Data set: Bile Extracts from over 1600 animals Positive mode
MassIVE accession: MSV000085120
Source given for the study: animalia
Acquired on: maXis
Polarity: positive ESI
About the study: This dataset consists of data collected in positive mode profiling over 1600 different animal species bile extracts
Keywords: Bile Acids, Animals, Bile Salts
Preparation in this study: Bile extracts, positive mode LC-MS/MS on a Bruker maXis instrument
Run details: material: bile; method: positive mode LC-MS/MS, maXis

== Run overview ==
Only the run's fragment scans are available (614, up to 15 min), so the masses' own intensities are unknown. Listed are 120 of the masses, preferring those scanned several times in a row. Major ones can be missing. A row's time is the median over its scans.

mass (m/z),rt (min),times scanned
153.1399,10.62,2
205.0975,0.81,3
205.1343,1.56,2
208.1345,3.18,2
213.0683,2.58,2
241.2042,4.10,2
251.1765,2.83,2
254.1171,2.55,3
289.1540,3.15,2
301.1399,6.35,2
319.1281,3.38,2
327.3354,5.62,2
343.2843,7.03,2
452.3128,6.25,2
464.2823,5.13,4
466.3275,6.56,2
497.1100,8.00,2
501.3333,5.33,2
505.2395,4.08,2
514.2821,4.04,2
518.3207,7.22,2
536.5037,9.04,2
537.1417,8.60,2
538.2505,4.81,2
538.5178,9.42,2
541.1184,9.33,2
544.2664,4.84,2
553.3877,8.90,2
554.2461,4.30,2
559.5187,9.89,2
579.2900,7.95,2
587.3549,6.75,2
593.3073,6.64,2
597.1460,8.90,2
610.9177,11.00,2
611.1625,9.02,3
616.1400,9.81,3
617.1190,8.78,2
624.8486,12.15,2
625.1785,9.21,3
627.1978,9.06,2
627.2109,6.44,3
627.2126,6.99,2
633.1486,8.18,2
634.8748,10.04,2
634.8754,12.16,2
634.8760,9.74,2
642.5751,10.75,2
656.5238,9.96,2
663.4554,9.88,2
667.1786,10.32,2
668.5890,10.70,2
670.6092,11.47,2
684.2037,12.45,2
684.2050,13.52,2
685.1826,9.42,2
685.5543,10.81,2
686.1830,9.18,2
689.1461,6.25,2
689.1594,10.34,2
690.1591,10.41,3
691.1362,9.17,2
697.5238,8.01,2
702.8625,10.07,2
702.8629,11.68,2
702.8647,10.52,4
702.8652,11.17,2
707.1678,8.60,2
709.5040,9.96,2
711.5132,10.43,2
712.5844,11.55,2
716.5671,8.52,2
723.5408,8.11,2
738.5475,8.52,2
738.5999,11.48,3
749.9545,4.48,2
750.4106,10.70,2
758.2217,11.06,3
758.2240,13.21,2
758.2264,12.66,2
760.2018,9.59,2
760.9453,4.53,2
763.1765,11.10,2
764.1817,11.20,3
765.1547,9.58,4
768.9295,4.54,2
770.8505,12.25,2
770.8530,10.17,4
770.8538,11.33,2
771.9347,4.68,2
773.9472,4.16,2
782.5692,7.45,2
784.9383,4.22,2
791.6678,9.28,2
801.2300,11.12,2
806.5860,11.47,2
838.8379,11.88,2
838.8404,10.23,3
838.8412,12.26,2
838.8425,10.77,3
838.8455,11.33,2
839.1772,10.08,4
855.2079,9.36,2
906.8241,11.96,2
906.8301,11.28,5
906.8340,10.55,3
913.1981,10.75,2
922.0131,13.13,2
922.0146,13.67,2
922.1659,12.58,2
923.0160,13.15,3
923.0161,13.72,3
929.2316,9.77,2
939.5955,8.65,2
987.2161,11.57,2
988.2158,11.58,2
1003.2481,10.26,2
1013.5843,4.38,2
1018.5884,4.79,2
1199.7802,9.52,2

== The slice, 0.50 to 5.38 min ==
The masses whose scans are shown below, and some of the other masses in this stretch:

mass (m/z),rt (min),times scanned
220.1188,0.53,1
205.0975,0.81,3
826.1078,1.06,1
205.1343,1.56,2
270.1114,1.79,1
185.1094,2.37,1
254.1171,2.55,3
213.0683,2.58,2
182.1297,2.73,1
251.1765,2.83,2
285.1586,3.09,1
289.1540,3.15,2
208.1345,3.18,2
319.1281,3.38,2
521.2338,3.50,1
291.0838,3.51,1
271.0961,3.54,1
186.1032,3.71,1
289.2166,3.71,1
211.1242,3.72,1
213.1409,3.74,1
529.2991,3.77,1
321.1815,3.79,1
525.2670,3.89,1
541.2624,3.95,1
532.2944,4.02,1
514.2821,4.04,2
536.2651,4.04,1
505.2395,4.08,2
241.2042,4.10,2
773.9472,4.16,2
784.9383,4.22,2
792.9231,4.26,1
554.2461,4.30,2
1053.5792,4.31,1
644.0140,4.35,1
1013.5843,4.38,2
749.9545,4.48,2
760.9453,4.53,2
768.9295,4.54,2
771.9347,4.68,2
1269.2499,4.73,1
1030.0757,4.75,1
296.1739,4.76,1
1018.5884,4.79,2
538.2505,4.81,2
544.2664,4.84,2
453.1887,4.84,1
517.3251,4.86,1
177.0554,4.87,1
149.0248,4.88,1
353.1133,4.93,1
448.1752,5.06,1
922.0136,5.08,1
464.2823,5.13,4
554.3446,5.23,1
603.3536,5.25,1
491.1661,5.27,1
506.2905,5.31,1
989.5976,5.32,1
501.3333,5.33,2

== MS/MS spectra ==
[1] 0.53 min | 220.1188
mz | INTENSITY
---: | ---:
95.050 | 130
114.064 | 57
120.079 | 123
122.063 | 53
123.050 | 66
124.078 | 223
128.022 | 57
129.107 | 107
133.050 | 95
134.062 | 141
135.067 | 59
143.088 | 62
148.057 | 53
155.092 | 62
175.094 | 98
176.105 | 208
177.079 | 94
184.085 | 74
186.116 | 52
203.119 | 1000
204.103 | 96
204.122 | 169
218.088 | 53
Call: Tentative composition C9H18NO5+. This scan alone may not settle the call. Much of the strong signal is not assigned to this ion.

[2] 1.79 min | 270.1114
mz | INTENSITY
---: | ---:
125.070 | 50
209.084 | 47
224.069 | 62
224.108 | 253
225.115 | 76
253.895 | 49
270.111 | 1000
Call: Ion C16H16NO3+, likely [M+H]+ of C16H15NO3; structure open.
Fragment ions: m/z 224.069 C14H10NO2+ (C2H6O lost); m/z 224.108 C15H14NO+ (CH2O2 lost); m/z 270.111 C16H16NO3+ (precursor)
Ranked candidates for C16H15NO3 [M+H]+: CC(C(=O)O)c1ccc2c(c1)CCc1cccnc1O2: 0.14; alpha-(4-methoxyphenyl)-6-methyl-2-pyridineacrylic acid, COc1ccc(C(=Cc2cccc(C)n2)C(=O)O)cc1: 0.04; 2-(2-methyl-5H-chromeno[2,3-b]pyridin-7-yl)propanoic acid, Cc1ccc2c(n1)Oc1ccc(C(C)C(=O)O)cc1C2: 0.04; 2-(4-methyl-5H-chromeno[2,3-b]pyridin-7-yl)propanoic acid, Cc1ccnc2c1Cc1cc(C(C)C(=O)O)ccc1O2: 0.04; 2-(3-methyl-5H-chromeno[2,3-b]pyridin-7-yl)propanoic acid, Cc1cnc2c(c1)Cc1cc(C(C)C(=O)O)ccc1O2: 0.04; none of these: 0.70

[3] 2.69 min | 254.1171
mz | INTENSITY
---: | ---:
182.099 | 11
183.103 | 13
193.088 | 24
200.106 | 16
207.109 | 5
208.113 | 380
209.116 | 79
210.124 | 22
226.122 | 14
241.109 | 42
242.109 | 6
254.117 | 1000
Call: Ion C16H16NO2+, likely [M+H]+ of C16H15NO2; structure open.
Fragment ions: m/z 200.106 C13H14NO+ (C3H2O lost); m/z 208.113 C15H14N+ (CH2O2 lost); m/z 254.117 C16H16NO2+ (precursor)
Ranked candidates for C16H15NO2 [M+H]+: CC(C(=O)O)c1ccc2c3ccccc3n(C)c2c1 (in silico): 0.07; 2-methyl-3-[4-(pyridin-3-ylmethyl)phenyl]prop-2-enoic acid, CC(=Cc1ccc(Cc2cccnc2)cc1)C(=O)O: 0.04; 2-(7-amino-9H-fluoren-2-yl)propanoic acid, CC(C(=O)O)c1ccc2c(c1)Cc1cc(N)ccc1-2: 0.03; none of these: 0.86

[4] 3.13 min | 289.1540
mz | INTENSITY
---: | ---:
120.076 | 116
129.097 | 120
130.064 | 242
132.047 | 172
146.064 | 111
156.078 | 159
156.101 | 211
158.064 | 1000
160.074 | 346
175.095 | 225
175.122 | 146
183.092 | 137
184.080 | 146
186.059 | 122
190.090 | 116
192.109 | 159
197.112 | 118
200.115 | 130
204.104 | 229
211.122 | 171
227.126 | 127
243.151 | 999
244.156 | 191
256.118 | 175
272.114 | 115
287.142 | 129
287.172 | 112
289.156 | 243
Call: Tentative composition C16H21N2O3+.

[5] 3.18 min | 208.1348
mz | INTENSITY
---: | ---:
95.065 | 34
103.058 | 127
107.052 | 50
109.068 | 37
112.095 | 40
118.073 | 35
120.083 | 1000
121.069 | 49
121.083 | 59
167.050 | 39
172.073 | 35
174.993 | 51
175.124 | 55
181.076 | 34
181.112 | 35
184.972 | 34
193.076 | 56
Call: Ion formula C12H18NO2+; adduct and structure open. This scan alone may not settle the call. Much of the strong signal is not assigned to this ion.

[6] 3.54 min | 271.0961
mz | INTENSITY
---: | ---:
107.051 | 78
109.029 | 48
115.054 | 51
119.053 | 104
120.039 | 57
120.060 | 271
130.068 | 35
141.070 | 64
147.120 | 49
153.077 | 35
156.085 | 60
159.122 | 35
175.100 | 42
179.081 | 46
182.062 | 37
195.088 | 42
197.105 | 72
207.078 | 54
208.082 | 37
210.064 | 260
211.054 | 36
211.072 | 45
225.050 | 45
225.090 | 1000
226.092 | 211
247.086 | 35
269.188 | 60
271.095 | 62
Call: Ion C16H15O4+, likely [M+H]+ of C16H14O4; structure open.
Fragment ions: m/z 109.029 C6H5O2+ (C10H10O2 lost); m/z 115.054 C9H7+ (C7H8O4 lost); m/z 141.070 C11H9+ (C5H6O4 lost); m/z 207.078 C15H11O+ (CH2O2 + H2O lost); m/z 225.090 C15H13O2+ (CH2O2 lost); m/z 271.095 C16H15O4+ (precursor)

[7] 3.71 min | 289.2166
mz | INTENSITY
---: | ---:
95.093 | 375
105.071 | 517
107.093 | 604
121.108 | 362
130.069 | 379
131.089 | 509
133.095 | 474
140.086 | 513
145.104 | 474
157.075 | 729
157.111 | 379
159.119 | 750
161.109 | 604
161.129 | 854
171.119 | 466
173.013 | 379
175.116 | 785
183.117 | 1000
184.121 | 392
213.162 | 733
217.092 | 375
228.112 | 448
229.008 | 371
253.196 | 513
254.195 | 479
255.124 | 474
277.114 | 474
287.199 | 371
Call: Tentative composition C19H29O2+. This scan alone may not settle the call. Much of the strong signal is not assigned to this ion.

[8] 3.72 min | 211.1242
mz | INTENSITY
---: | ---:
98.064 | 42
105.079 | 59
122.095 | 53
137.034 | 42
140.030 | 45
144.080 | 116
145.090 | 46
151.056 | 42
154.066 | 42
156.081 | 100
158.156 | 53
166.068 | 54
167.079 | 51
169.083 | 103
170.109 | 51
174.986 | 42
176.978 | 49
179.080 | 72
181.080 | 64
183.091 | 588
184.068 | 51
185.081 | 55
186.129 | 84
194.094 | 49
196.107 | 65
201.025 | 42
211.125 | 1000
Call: Ranked ion formulas (unconfirmed): C14H15N2+, score 0.78. The first would be C14H14N2 as [M+H]+. Assuming C14H15N2+: assigned ions: 183.091 C12H11N2+, 156.081 C11H10N+, 154.066 C11H8N+, 144.080 C10H10N+, 122.095 C8H12N+. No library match.

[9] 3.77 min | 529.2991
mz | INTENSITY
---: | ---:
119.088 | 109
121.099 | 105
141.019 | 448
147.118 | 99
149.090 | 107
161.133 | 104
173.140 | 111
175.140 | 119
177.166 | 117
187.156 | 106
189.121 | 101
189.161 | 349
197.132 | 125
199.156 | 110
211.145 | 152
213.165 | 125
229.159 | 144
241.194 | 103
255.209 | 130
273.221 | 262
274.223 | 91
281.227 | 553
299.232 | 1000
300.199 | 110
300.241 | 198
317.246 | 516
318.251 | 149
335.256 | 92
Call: Ion formula C27H45O10+; adduct and structure open. Much of the strong signal is not assigned to this ion.

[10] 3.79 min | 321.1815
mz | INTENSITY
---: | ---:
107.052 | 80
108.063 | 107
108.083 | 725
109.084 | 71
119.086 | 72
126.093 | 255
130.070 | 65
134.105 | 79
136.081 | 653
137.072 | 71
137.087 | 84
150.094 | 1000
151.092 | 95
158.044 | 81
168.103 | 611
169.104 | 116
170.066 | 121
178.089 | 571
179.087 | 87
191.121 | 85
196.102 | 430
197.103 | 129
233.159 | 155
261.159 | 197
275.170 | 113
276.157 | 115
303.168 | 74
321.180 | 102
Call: Tentative composition C17H25N2O4+. This scan alone may not settle the call. Much of the strong signal is not assigned to this ion.

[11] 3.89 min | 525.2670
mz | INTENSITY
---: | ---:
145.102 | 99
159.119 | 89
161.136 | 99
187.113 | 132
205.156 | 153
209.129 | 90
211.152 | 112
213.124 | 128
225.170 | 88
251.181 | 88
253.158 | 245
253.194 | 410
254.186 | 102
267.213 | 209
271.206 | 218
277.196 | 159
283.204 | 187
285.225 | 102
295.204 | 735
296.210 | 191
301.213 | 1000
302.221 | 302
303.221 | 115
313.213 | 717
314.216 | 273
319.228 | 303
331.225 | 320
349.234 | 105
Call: Ion C27H41O10+, likely [M+H]+ of C27H40O10; structure open.
Fragment ions: m/z 145.102 C11H13+; m/z 187.113 C13H15O+; m/z 251.181 C19H23+; m/z 253.158 C18H21O+; m/z 253.194 C19H25+; m/z 267.213 C20H27+; m/z 271.206 C19H27O+; m/z 277.196 C21H25+; m/z 283.204 C20H27O+; m/z 295.204 C21H27O+; m/z 313.213 C21H29O2+; m/z 319.228 C20H31O3+; m/z 331.225 C21H31O3+ (C6H10O7 lost); m/z 349.234 C21H33O4+ (C6H8O6 lost)
Ranked candidates for C27H40O10 [M+H]+: CC12CC(=O)C3C(CCC4CC(O)CCC43C)C1CCC2C(=O)COC1OC(C(=O)O)C(O)C(O)C1O: 0.08; CC12CC(=O)C3C(CCC4CC(OC5OC(C(=O)O)C(O)C(O)C5O)CCC43C)C1CCC2C(=O)CO: 0.07; CC12CCC(=O)CC1CCC1C2CCC2(C)C1CCC2(O)C(=O)COC1OC(C(=O)O)C(O)C(O)C1O (in silico): 0.03; none of these: 0.82

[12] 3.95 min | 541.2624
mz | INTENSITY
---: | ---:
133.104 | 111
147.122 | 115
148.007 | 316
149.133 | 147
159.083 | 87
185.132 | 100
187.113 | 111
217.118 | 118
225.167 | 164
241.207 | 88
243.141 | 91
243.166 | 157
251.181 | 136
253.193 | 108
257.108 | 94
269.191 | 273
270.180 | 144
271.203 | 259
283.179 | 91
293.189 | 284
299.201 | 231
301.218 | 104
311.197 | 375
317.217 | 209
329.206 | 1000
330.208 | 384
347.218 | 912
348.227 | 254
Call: Ion formula C27H41O11+; adduct and structure open. This scan alone may not settle the call.

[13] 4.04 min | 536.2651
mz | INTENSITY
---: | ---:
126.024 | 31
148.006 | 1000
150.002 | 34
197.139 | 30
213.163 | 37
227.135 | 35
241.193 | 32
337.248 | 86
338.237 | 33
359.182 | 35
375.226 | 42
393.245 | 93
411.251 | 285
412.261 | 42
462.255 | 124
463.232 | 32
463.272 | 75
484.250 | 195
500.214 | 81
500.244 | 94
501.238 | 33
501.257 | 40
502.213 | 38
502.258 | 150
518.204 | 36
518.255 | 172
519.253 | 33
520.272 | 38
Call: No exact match. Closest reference: Taurocholic acid, CC(CCC(O)=NCCS(=O)(=O)O)C1CCC2C3C(O)CC4CC(O)CCC4(C)C3CC(O)C12C ([M+Na]+ 538.2809), shifted by -2.0157 (-H2). So [M+Na]+ of C26H43NO7S. Treat the relationship as a lead only.
Fragment ions: m/z 148.006 C4H6NO3S+; m/z 337.248 C22H34NaO+ (C4H9NO6S lost); m/z 462.255 C22H40NO7S+ (C4H3Na lost); m/z 518.255 C26H41NNaO6S+ (H2O lost)

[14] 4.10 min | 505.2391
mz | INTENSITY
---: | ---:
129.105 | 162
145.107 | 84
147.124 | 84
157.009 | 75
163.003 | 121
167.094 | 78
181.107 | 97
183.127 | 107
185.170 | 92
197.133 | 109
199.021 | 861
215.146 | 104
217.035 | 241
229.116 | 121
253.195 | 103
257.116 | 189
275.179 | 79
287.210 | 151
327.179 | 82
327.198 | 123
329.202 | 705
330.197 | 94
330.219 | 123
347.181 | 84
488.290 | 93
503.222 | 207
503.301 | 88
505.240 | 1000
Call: Tentative composition C25H38NaO9+.
Fragment ions: m/z 157.009 C4H6NaO5+; m/z 181.107 C7H17O5+; m/z 197.133 C15H17+; m/z 199.021 C6H8NaO6+; m/z 217.035 C8H9O7+; m/z 347.181 C18H28NaO5+ (C7H10O4 lost); m/z 505.240 C25H38NaO9+ (precursor)

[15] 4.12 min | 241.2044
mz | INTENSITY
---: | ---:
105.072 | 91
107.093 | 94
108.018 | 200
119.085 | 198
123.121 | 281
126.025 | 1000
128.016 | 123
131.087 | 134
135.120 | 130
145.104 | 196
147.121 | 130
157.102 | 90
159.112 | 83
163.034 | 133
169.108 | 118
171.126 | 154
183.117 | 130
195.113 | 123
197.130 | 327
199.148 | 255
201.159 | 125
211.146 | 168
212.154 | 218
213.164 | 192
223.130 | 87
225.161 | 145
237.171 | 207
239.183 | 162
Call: No confident formula. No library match.

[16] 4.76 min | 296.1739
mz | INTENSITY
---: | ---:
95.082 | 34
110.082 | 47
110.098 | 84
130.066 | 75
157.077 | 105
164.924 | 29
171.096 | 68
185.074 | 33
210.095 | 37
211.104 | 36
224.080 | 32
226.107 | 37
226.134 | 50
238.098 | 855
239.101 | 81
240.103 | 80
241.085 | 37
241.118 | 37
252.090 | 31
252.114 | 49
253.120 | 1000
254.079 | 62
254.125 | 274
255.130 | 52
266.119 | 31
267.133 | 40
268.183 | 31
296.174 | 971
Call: Ion C18H22N3O+, likely [M+H]+ of C18H21N3O; structure open.
Fragment ions: m/z 110.098 C7H12N+ (C11H10N2O lost); m/z 130.066 C9H8N+ (C9H14N2O lost); m/z 157.077 C10H9N2+ (C8H13NO lost); m/z 226.134 C14H16N3+ (C4H6O lost); m/z 238.098 C14H12N3O+ (C4H10 lost); m/z 252.114 C15H14N3O+ (C3H8 lost); m/z 296.174 C18H22N3O+ (precursor)

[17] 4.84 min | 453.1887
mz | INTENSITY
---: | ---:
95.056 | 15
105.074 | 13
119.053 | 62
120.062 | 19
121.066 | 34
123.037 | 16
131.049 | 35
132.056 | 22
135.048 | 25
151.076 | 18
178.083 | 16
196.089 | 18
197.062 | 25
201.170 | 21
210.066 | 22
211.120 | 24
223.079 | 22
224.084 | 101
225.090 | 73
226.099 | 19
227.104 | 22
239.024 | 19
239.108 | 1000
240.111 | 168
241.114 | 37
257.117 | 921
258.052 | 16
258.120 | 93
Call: Tentative composition C24H30NaO7+.
Fragment ions: m/z 239.108 C16H15O2+

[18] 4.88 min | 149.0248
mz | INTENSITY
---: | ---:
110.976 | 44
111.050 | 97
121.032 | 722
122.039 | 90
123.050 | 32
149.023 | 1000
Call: Ranked ion formulas (unconfirmed): C5H9O3S+, score 0.10. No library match.

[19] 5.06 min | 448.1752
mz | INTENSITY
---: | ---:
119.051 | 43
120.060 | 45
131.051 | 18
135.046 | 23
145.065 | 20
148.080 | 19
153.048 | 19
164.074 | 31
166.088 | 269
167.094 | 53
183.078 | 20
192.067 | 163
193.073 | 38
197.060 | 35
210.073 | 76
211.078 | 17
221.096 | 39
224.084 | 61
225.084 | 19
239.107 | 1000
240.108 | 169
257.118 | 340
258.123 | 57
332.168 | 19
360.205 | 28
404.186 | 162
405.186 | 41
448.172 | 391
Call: Tentative composition C26H26NO6+.
Fragment ions: m/z 119.051 C8H7O+; m/z 192.067 C10H10NO3+; m/z 239.107 C16H15O2+; m/z 257.118 C16H17O3+ (C10H9NO3 lost); m/z 404.186 C25H26NO4+ (CO2 lost); m/z 448.172 C26H26NO6+ (precursor)

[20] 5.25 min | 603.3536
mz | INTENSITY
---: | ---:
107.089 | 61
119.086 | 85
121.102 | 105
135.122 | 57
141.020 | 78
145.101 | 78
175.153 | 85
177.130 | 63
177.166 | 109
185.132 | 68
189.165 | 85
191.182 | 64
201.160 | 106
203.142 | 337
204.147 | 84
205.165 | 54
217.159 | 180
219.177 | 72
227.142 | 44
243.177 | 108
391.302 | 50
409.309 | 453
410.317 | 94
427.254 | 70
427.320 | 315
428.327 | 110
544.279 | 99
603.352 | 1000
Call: Mass differences fit C3H9N to 544.279, C6H8O6 to 427.320. By mass alone: 121.102 C9H13+, 119.086 C9H11+. No confident formula. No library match.

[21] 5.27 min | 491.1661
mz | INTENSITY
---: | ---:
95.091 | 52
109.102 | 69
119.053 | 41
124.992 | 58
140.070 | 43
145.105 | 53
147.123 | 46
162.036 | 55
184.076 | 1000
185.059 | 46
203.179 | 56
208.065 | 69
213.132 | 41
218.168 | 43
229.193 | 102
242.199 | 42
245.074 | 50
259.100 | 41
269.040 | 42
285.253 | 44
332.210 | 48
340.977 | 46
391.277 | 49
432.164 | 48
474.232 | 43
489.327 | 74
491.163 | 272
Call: By mass alone: 109.102 C8H13+. No confident formula. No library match.

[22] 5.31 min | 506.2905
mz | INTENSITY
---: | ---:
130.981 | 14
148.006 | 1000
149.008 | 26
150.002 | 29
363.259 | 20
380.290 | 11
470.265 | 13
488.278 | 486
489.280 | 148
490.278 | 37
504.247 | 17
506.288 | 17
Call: Ion formula C26H45NNaO5S+; adduct and structure open.
Fragment ions: m/z 148.006 C4H6NO3S+; m/z 488.278 C26H43NNaO4S+ (H2O lost); m/z 506.288 C26H45NNaO5S+ (precursor)

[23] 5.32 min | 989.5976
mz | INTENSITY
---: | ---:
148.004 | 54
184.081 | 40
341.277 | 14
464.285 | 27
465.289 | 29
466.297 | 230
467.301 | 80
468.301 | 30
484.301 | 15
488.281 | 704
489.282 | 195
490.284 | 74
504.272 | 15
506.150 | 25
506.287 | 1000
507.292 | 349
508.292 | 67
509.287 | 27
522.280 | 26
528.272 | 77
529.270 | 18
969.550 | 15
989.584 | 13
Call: Ion formula C52H90N2NaO10S2+; adduct and structure open.

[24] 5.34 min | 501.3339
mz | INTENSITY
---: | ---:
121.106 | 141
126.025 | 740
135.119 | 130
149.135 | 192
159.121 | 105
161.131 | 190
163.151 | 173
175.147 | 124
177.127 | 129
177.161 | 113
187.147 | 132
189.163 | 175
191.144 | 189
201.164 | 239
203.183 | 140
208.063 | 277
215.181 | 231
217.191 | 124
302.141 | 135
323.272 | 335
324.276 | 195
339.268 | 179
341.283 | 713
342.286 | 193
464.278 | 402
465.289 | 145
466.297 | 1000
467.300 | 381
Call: Taurolithocholic acid, CC(CCC(=O)NCCS(=O)(=O)O)C1CCC2C3CCC4CC(O)CCC4(C)C3CCC12C or a close isomer (C26H45NO5S, [M+NH4]+).
Fragment ions: m/z 159.121 C9H19S+; m/z 161.131 C12H17+; m/z 175.147 C13H19+; m/z 177.127 C12H17O+; m/z 177.161 C8H21N2O2+; m/z 187.147 C14H19+; m/z 189.163 C14H21+; m/z 191.144 C13H19O+; m/z 201.164 C15H21+; m/z 203.183 C12H27S+; m/z 208.063 C7H14NO4S+; m/z 217.191 C11H25N2O2+; m/z 302.141 C14H24NO4S+ (C12H25NO lost); m/z 466.297 C26H44NO4S+ (H2O + NH3 lost)
Ranked candidates for C26H45NO5S [M+NH4]+: Taurolithocholic acid, CC(CCC(=O)NCCS(=O)(=O)O)C1CCC2C3CCC4CC(O)CCC4(C)C3CCC12C: 0.41; CC(CCC(=O)NCCS(=O)(=O)O)C1CCC2C3CCC4CC(O)CCC4(C)C3CC(C)C12: 0.03; none of these: 0.56

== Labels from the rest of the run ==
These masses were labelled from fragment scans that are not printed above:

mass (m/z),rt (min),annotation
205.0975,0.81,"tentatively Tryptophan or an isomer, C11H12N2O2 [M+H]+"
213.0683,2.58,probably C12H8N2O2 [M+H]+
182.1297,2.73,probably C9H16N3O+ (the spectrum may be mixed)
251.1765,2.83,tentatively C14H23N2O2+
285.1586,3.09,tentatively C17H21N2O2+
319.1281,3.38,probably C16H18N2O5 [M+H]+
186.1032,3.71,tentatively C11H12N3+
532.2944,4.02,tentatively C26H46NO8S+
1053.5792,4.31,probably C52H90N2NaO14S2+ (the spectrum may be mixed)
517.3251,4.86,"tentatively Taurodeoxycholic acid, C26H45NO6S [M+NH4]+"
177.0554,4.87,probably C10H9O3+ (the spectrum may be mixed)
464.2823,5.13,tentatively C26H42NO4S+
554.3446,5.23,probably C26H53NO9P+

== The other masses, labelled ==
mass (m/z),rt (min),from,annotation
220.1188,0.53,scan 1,tentatively C9H18NO5+ (the spectrum may be mixed)
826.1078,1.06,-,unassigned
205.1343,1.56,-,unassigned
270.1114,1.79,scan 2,probably C16H15NO3 [M+H]+
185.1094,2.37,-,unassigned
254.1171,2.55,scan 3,probably C16H15NO2 [M+H]+
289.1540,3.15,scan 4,tentatively C16H21N2O3+
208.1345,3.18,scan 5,probably C12H18NO2+ (the spectrum may be mixed)
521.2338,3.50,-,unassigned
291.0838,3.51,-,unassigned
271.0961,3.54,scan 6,probably C16H14O4 [M+H]+
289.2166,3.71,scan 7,tentatively C19H29O2+ (the spectrum may be mixed)
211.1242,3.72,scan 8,unassigned
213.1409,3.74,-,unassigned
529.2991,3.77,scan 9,probably C27H45O10+ (the spectrum may be mixed)
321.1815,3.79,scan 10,tentatively C17H25N2O4+ (the spectrum may be mixed)
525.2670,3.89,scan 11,probably C27H40O10 [M+H]+
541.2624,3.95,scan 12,probably C27H41O11+
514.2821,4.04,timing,probably [M+H]+ of the molecule that gives 536.2651 (C26H43NO7S)
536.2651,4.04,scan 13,probably C26H43NO7S [M+Na]+
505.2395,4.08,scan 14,tentatively C25H38NaO9+
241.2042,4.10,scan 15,unassigned
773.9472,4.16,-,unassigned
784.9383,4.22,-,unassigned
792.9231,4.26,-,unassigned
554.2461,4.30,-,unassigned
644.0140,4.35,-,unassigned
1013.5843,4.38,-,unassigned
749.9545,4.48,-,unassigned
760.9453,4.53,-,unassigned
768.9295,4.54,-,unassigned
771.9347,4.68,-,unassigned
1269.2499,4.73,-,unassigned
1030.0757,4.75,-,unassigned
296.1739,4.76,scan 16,probably C18H21N3O [M+H]+
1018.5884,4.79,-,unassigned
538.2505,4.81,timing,probably [M+K]+ of the molecule that gives 517.3251 (tentatively Taurodeoxycholic acid)
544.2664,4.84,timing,probably [M+2Na-H]+ of the molecule that gives 517.3251 (tentatively Taurodeoxycholic acid)
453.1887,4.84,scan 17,tentatively C24H30NaO7+
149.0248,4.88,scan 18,unassigned
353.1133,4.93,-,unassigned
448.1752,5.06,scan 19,tentatively C26H26NO6+
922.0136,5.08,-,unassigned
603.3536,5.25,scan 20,unassigned
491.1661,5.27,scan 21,unassigned
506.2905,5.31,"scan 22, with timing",probably [M+Na]+ of the molecule that gives 501.3333 (Taurolithocholic acid or an isomer)
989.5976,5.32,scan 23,C52H90N2NaO10S2+
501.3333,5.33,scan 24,"Taurolithocholic acid or an isomer, C26H45NO5S [M+NH4]+"

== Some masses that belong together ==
- At 4.04 min, 2 masses probably come from one molecule, C26H43NO7S: 536.2651 [M+Na]+ and 514.2821 [M+H]+.
- At 4.86 min, 3 masses probably come from one molecule, tentatively Taurodeoxycholic acid (C26H45NO6S): 517.3251 [M+NH4]+, 538.2505 [M+K]+ and 544.2664 [M+2Na-H]+.
- At 5.33 min, 2 masses probably come from one molecule, Taurolithocholic acid or an isomer (C26H45NO5S): 501.3333 [M+NH4]+ and 506.2905 [M+Na]+.